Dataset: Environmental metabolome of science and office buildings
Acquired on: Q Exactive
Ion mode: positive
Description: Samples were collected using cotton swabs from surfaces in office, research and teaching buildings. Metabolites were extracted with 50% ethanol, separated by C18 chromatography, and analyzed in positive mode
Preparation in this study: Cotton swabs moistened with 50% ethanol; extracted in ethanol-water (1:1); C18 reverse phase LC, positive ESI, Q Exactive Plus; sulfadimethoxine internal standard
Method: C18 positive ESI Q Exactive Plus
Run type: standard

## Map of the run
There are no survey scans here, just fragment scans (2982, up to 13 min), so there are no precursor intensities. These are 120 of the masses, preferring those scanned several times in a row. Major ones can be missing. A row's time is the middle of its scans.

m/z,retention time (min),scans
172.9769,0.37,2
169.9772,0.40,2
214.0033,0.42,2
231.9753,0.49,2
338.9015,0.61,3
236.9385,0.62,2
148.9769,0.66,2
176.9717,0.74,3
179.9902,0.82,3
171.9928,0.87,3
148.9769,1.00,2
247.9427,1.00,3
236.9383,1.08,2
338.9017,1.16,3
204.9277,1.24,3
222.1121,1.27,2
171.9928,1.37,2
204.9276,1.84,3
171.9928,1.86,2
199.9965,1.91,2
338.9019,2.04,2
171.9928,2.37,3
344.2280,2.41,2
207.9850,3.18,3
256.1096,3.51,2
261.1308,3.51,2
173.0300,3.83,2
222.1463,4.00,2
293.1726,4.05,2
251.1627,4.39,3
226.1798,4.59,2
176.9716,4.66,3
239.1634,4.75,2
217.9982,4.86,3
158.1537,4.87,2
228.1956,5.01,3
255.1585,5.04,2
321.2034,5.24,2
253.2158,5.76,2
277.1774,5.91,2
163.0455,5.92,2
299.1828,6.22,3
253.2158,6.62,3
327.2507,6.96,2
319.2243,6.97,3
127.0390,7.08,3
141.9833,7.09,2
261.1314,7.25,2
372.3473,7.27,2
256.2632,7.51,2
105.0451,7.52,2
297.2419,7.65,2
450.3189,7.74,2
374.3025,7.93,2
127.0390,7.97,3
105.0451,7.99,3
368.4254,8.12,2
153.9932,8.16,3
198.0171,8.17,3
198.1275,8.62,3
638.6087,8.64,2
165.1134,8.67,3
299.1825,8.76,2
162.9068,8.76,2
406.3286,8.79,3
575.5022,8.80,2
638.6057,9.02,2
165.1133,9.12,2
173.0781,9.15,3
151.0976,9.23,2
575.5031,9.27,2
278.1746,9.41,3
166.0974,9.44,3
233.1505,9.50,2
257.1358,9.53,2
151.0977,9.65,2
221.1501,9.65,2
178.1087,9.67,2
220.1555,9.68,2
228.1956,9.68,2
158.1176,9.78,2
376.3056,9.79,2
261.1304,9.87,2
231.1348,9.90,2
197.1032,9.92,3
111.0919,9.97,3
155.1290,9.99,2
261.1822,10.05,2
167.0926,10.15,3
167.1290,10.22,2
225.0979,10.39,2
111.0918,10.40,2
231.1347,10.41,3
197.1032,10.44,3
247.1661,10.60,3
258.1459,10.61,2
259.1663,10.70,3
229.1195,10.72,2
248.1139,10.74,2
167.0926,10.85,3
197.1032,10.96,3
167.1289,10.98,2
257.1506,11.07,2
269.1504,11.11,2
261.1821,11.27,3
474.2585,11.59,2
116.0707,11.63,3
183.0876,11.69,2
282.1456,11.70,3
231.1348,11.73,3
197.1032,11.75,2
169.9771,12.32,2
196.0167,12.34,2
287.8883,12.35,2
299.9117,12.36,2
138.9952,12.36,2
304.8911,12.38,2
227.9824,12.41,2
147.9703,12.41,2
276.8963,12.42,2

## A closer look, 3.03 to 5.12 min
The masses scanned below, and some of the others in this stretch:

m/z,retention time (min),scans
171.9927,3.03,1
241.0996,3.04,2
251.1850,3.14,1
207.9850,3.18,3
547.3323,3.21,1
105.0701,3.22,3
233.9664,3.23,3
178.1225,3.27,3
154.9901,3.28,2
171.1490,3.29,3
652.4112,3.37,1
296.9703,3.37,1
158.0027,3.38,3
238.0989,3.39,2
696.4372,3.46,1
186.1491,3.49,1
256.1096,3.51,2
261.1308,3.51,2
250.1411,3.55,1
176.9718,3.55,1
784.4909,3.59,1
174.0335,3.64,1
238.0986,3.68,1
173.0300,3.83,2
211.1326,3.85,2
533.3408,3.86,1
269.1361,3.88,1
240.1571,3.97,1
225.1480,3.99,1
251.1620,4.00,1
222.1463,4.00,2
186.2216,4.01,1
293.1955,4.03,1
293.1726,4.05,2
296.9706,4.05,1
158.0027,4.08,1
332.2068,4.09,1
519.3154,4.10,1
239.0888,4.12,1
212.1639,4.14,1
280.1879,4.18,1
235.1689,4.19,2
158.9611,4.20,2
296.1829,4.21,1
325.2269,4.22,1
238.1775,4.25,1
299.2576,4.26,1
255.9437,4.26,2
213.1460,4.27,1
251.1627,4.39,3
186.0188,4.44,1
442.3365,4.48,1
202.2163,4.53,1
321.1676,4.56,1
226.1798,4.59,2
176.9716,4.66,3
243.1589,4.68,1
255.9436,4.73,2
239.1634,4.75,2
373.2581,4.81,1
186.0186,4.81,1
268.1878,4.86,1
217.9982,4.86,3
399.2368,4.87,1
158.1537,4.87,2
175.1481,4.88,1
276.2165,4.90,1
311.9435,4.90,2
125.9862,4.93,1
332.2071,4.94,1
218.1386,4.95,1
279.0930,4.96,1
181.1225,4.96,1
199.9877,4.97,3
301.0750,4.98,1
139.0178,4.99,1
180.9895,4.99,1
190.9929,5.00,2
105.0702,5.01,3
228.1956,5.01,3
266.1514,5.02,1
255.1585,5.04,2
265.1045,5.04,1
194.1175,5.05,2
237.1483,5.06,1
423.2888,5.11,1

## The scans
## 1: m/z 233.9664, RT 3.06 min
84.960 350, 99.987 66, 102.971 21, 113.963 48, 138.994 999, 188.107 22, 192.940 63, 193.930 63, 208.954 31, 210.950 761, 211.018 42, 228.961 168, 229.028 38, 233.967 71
Reads as inorganic or metal-containing ion. Confidence 0.80.

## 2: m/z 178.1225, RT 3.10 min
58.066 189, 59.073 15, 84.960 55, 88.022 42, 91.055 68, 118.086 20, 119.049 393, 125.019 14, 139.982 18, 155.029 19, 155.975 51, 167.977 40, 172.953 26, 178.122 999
C11H16NO+; most likely C11H15NO as [M+H]+. No structure assigned. A better scan would help confirm this. Confidence 0.82.
Annotated peaks: 58.066 C3H8N+ | 91.055 C7H7+ loss of C4H9NO | 119.049 C8H7O+ loss of C3H9N | 178.122 C11H16NO+ (precursor)

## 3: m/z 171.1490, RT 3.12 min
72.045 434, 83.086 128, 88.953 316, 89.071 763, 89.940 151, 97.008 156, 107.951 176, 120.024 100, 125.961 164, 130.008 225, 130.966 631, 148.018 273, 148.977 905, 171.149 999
Best ion formula, uncertain: C9H19N2O+. Much of the strong signal is not assigned to this ion.

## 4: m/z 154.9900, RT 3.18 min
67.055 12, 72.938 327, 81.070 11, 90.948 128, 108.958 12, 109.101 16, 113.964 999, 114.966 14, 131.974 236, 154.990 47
Reads as inorganic or metal-containing ion. Confidence 0.80.

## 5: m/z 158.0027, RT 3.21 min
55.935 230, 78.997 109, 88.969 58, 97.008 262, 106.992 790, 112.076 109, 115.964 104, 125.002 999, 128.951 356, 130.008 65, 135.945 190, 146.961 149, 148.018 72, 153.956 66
No confident formula. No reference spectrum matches.

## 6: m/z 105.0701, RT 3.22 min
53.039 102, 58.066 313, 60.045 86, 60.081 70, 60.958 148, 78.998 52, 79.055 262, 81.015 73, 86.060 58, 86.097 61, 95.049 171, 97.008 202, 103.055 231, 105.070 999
By mass alone: 103.055 C8H7+, 79.055 C6H7+, 53.039 C4H5+. No confident formula. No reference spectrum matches.

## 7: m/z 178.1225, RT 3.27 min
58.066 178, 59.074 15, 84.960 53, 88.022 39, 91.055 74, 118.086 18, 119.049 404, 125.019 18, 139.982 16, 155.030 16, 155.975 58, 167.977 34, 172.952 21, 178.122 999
C11H16NO+; most likely C11H15NO as [M+H]+. No structure assigned. A better scan would help confirm this. Confidence 0.87.
Annotated peaks: 58.066 C3H8N+ | 91.055 C7H7+ loss of C4H9NO | 119.049 C8H7O+ loss of C3H9N | 178.122 C11H16NO+ (precursor)

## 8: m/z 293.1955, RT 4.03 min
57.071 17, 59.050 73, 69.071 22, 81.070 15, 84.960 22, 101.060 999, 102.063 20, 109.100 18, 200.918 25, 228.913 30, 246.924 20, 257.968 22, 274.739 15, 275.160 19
C14H29O6+; most likely C14H28O6 as [M+H]+. No structure assigned. Confidence 0.96.
Annotated peaks: 59.050 C3H7O+ | 101.060 C5H9O2+

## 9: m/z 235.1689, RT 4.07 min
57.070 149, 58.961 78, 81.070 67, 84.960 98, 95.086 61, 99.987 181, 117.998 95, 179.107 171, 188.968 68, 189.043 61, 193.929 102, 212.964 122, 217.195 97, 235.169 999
Neutral losses: C4H8 to 179.107. By mass alone: 95.086 C7H11+, 81.070 C6H9+, 57.070 C4H9+. No confident formula. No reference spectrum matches.

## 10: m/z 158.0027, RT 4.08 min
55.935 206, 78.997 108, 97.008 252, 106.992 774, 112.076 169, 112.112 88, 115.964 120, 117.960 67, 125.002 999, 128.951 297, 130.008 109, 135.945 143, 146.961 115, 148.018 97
Neutral losses: CO to 130.008. No confident formula. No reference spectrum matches.

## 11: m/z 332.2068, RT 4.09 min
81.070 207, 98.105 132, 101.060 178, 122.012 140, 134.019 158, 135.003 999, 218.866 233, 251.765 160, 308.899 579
Best ion formula, uncertain: C16H30NO6+. A better scan would help confirm this.

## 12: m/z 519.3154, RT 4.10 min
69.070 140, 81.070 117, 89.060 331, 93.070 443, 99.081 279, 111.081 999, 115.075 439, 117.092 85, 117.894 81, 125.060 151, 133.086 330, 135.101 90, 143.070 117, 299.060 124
By mass alone: 125.060 C7H9O2+, 117.092 C6H13O2+, 115.075 C6H11O2+, 111.081 C7H11O+, 99.081 C6H11O+, 93.070 C7H9+, 89.060 C4H9O2+, 81.070 C6H9+, 69.070 C5H9+. Possible markers: 89.060 (polyethylene glycol unit). No confident formula. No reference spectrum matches.

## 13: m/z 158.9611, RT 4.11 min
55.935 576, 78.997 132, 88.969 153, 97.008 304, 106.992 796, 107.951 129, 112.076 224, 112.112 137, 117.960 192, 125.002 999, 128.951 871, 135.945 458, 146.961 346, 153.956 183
Probably not a sample metabolite as such: iron adduct ion, FeC3H5NO3+. Confidence 0.95.

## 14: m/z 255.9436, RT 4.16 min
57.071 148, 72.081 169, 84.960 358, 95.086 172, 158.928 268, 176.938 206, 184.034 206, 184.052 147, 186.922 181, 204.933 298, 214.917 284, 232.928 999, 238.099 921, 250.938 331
Reads as inorganic or metal-containing ion. A better scan would help confirm this. Confidence 0.77.

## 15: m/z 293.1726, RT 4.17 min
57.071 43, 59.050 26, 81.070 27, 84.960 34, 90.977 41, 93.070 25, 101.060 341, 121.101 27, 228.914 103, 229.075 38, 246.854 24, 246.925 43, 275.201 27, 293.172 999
Best ion formula, uncertain: C15H26NaO4+. Confidence 0.51.
Annotated peaks: 57.071 C4H9+ | 59.050 C3H7O+ | 81.070 C6H9+ | 93.070 C7H9+ | 101.060 C5H9O2+ | 121.101 C9H13+ | 293.172 C15H26NaO4+ (precursor)

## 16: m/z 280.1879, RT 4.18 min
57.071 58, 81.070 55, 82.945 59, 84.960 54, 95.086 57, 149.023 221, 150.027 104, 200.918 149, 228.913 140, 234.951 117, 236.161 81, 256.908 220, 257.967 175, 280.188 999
Ion formula C14H27NNaO3+; adduct and structure open. This ion alone may not settle the call.

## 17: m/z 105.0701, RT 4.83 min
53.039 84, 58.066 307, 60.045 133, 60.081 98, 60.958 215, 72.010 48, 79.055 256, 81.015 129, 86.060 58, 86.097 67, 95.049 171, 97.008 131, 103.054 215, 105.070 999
By mass alone: 103.054 C8H7+, 79.055 C6H7+, 53.039 C4H5+. No confident formula. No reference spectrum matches.

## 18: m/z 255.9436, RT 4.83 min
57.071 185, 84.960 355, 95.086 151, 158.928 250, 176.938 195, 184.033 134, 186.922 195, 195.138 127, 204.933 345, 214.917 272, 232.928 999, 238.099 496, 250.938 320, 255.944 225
No confident formula. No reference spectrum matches.

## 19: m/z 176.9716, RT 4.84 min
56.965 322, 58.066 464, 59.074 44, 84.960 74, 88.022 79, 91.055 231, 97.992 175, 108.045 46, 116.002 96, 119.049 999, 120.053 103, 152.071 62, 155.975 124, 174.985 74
No confident formula. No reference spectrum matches.

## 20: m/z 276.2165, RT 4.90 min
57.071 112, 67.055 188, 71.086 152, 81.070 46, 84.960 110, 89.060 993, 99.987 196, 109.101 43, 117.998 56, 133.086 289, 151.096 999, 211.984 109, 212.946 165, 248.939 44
Best ion formula, uncertain: C14H30NO4+. Confidence 0.83.
Annotated peaks: 57.071 C4H9+ | 67.055 C5H7+ | 71.086 C5H11+ | 81.070 C6H9+ | 109.101 C8H13+ | 151.096 C6H15O4+
Possible structures for C14H26O4 [M+NH4]+ (probability): 2-[2-(2-octa-2,7-dienoxyethoxy)ethoxy]ethanol, C=CCCCC=CCOCCOCCOCCO 0.17 | something else 0.83

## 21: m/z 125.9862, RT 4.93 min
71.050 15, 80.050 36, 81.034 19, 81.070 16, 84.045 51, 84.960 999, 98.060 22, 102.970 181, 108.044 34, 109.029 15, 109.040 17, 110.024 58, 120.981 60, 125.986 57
Probably not a sample metabolite as such: calcium adduct ion, CaC3H4NO2+. Confidence 0.65.

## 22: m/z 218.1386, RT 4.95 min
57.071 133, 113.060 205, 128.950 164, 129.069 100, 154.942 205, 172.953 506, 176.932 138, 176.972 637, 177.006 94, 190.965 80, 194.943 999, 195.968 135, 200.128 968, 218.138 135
Ion formula C10H20NO4+; adduct and structure open.

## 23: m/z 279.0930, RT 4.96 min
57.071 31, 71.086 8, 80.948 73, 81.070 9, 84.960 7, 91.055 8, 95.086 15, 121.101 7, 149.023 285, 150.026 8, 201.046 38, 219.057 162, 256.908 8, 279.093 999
Ion formula C18H16OP+; adduct and structure open.

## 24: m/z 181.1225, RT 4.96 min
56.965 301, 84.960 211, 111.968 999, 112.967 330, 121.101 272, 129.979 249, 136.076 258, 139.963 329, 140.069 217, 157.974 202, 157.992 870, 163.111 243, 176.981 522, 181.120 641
Neutral losses: C2H4O2 to 121.101. By mass alone: 121.101 C9H13+. No confident formula. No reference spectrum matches.

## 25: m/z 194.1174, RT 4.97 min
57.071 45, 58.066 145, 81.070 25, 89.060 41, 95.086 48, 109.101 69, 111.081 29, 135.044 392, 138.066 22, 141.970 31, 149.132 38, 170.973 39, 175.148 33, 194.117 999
C11H16NO2+; most likely C11H16NO2 as [M]+. No structure assigned. Confidence 0.78.
Annotated peaks: 57.071 C4H9+ | 58.066 C3H8N+ | 81.070 C6H9+ | 95.086 C7H11+ loss of C4H5NO2 | 109.101 C8H13+ loss of C3H3NO2 | 111.081 C7H11O+ loss of C4H5NO | 135.044 C8H7O2+ loss of C3H9N | 194.117 C11H16NO2+ (precursor)
Possible structures for C11H16NO2 [M]+ (probability): (4-carboxyphenyl)methyl-trimethylazanium, C[N+](C)(C)Cc1ccc(C(=O)O)cc1 0.46 | something else 0.54

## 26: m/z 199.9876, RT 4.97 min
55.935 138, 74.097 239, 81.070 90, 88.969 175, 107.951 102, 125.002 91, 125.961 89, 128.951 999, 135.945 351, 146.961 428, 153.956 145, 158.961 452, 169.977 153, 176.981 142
Reads as inorganic or metal-containing ion. Confidence 0.80.

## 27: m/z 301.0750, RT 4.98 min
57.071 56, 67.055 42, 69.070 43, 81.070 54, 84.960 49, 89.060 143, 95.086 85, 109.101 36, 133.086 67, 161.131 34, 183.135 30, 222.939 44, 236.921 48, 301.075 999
Ion formula C18H15NaOP+; adduct and structure open. This ion alone may not settle the call.

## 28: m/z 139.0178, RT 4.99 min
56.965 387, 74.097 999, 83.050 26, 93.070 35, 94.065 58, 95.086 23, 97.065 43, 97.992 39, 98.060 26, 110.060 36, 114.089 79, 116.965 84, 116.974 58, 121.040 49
No confident formula. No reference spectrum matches.

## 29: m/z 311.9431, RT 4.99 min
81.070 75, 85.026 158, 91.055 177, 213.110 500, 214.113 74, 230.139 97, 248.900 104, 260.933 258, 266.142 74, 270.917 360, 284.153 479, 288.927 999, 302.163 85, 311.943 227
Reads as inorganic or metal-containing ion. Confidence 0.80.

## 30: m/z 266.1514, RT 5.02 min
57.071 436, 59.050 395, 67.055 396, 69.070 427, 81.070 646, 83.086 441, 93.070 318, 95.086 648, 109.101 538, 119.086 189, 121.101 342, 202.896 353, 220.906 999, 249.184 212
Best ion formula, uncertain: C13H25KNO2+. This ion alone may not settle the call. Confidence 0.79.
Annotated peaks: 57.071 C4H9+ | 59.050 C3H7O+ | 67.055 C5H7+ | 69.070 C5H9+ | 81.070 C6H9+ | 83.086 C6H11+ | 93.070 C7H9+ | 95.086 C7H11+ | 109.101 C8H13+ | 119.086 C9H11+ | 121.101 C9H13+

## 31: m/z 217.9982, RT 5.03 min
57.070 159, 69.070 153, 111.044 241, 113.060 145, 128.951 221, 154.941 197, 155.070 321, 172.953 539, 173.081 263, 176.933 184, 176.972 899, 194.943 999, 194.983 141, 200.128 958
Reads as inorganic or metal-containing ion. A better scan would help confirm this. Confidence 0.78.

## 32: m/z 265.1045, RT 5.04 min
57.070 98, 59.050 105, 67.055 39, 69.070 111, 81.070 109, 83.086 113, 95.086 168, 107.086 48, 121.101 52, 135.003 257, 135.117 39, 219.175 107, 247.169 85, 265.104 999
By mass alone: 135.117 C10H15+, 121.101 C9H13+, 107.086 C8H11+, 95.086 C7H11+, 83.086 C6H11+, 81.070 C6H9+, 69.070 C5H9+, 67.055 C5H7+, 59.050 C3H7O+, 57.070 C4H9+. No confident formula. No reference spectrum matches.

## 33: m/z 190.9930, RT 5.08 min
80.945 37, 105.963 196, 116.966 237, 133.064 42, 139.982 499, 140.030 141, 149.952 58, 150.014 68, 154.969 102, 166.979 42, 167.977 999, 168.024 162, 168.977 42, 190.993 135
Reads as inorganic or metal-containing ion. Confidence 0.80.

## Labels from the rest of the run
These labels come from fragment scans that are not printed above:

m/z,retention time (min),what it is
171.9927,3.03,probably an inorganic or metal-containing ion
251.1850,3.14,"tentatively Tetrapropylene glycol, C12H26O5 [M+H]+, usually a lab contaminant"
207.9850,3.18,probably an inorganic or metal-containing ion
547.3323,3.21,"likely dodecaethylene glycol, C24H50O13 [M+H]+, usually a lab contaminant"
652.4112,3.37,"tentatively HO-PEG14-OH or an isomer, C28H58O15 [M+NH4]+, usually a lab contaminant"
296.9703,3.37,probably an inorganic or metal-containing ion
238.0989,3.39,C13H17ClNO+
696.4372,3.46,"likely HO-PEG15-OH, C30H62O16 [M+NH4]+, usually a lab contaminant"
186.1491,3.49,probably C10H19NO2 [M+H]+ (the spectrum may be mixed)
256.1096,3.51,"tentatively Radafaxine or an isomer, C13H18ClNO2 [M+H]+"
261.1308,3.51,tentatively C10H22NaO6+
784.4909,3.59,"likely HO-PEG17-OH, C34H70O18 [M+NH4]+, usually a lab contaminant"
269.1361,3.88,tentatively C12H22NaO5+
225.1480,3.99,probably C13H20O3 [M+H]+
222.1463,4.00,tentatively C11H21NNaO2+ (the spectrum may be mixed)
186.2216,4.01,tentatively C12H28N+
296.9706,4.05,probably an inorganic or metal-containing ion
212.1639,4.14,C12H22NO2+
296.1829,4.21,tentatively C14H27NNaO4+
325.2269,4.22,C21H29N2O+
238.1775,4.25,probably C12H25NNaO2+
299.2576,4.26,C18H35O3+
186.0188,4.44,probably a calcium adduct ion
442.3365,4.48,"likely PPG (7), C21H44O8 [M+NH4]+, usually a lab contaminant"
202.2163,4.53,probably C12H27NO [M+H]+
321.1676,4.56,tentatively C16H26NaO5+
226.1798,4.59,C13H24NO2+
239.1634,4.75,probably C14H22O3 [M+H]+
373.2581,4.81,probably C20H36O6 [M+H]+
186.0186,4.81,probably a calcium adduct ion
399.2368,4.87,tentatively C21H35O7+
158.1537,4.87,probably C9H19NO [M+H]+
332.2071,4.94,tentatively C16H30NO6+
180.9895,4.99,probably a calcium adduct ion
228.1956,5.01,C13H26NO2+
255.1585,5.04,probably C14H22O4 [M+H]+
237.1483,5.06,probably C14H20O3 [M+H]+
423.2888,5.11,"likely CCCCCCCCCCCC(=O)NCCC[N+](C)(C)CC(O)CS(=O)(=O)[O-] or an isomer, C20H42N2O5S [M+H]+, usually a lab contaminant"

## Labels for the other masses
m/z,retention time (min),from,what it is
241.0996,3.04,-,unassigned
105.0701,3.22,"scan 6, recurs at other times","unassigned (perhaps background, or a peak's tail)"
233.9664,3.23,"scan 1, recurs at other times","probably an inorganic or metal-containing ion (perhaps background, or a peak's tail)"
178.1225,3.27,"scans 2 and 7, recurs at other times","probably C11H15NO [M+H]+ (perhaps background, or a peak's tail)"
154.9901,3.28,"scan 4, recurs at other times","probably an inorganic or metal-containing ion (perhaps background, or a peak's tail)"
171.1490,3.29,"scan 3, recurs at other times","tentatively C9H19N2O+ (the spectrum may be mixed) (perhaps background, or a peak's tail)"
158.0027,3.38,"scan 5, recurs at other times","unassigned (perhaps background, or a peak's tail)"
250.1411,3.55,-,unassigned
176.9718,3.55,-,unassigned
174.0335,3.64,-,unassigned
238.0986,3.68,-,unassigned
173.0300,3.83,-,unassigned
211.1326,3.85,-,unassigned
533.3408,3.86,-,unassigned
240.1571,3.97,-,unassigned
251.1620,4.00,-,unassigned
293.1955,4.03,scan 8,probably C14H28O6 [M+H]+
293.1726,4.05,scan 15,tentatively C15H26NaO4+
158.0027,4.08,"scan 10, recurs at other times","unassigned (perhaps background, or a peak's tail)"
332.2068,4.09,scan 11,tentatively C16H30NO6+
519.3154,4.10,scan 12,unassigned
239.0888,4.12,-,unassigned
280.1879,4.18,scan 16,probably C14H27NNaO3+
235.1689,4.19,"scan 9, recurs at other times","unassigned (perhaps background, or a peak's tail)"
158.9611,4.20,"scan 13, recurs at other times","probably an iron adduct ion (perhaps background, or a peak's tail)"
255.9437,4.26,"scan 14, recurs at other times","probably an inorganic or metal-containing ion (perhaps background, or a peak's tail)"
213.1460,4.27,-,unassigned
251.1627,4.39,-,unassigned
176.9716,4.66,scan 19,unassigned
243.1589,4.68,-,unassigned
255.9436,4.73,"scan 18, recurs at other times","unassigned (perhaps background, or a peak's tail)"
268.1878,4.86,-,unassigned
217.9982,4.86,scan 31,probably an inorganic or metal-containing ion
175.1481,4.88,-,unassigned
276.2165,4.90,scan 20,tentatively C14H30NO4+
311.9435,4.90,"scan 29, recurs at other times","probably an inorganic or metal-containing ion (perhaps background, or a peak's tail)"
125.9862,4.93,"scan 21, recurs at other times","probably a calcium adduct ion (perhaps background, or a peak's tail)"
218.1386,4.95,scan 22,probably C10H20NO4+
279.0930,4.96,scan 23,probably C18H16OP+
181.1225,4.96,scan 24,unassigned
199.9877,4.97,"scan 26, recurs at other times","probably an inorganic or metal-containing ion (perhaps background, or a peak's tail)"
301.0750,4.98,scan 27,probably C18H15NaOP+
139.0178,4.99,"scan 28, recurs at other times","unassigned (perhaps background, or a peak's tail)"
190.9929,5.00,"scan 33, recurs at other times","probably an inorganic or metal-containing ion (perhaps background, or a peak's tail)"
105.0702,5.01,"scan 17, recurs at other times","unassigned (perhaps background, or a peak's tail)"
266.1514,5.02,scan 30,tentatively C13H25KNO2+
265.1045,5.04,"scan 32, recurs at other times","unassigned (perhaps background, or a peak's tail)"
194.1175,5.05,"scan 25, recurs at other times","probably C11H16NO2 [M]+ (perhaps background, or a peak's tail)"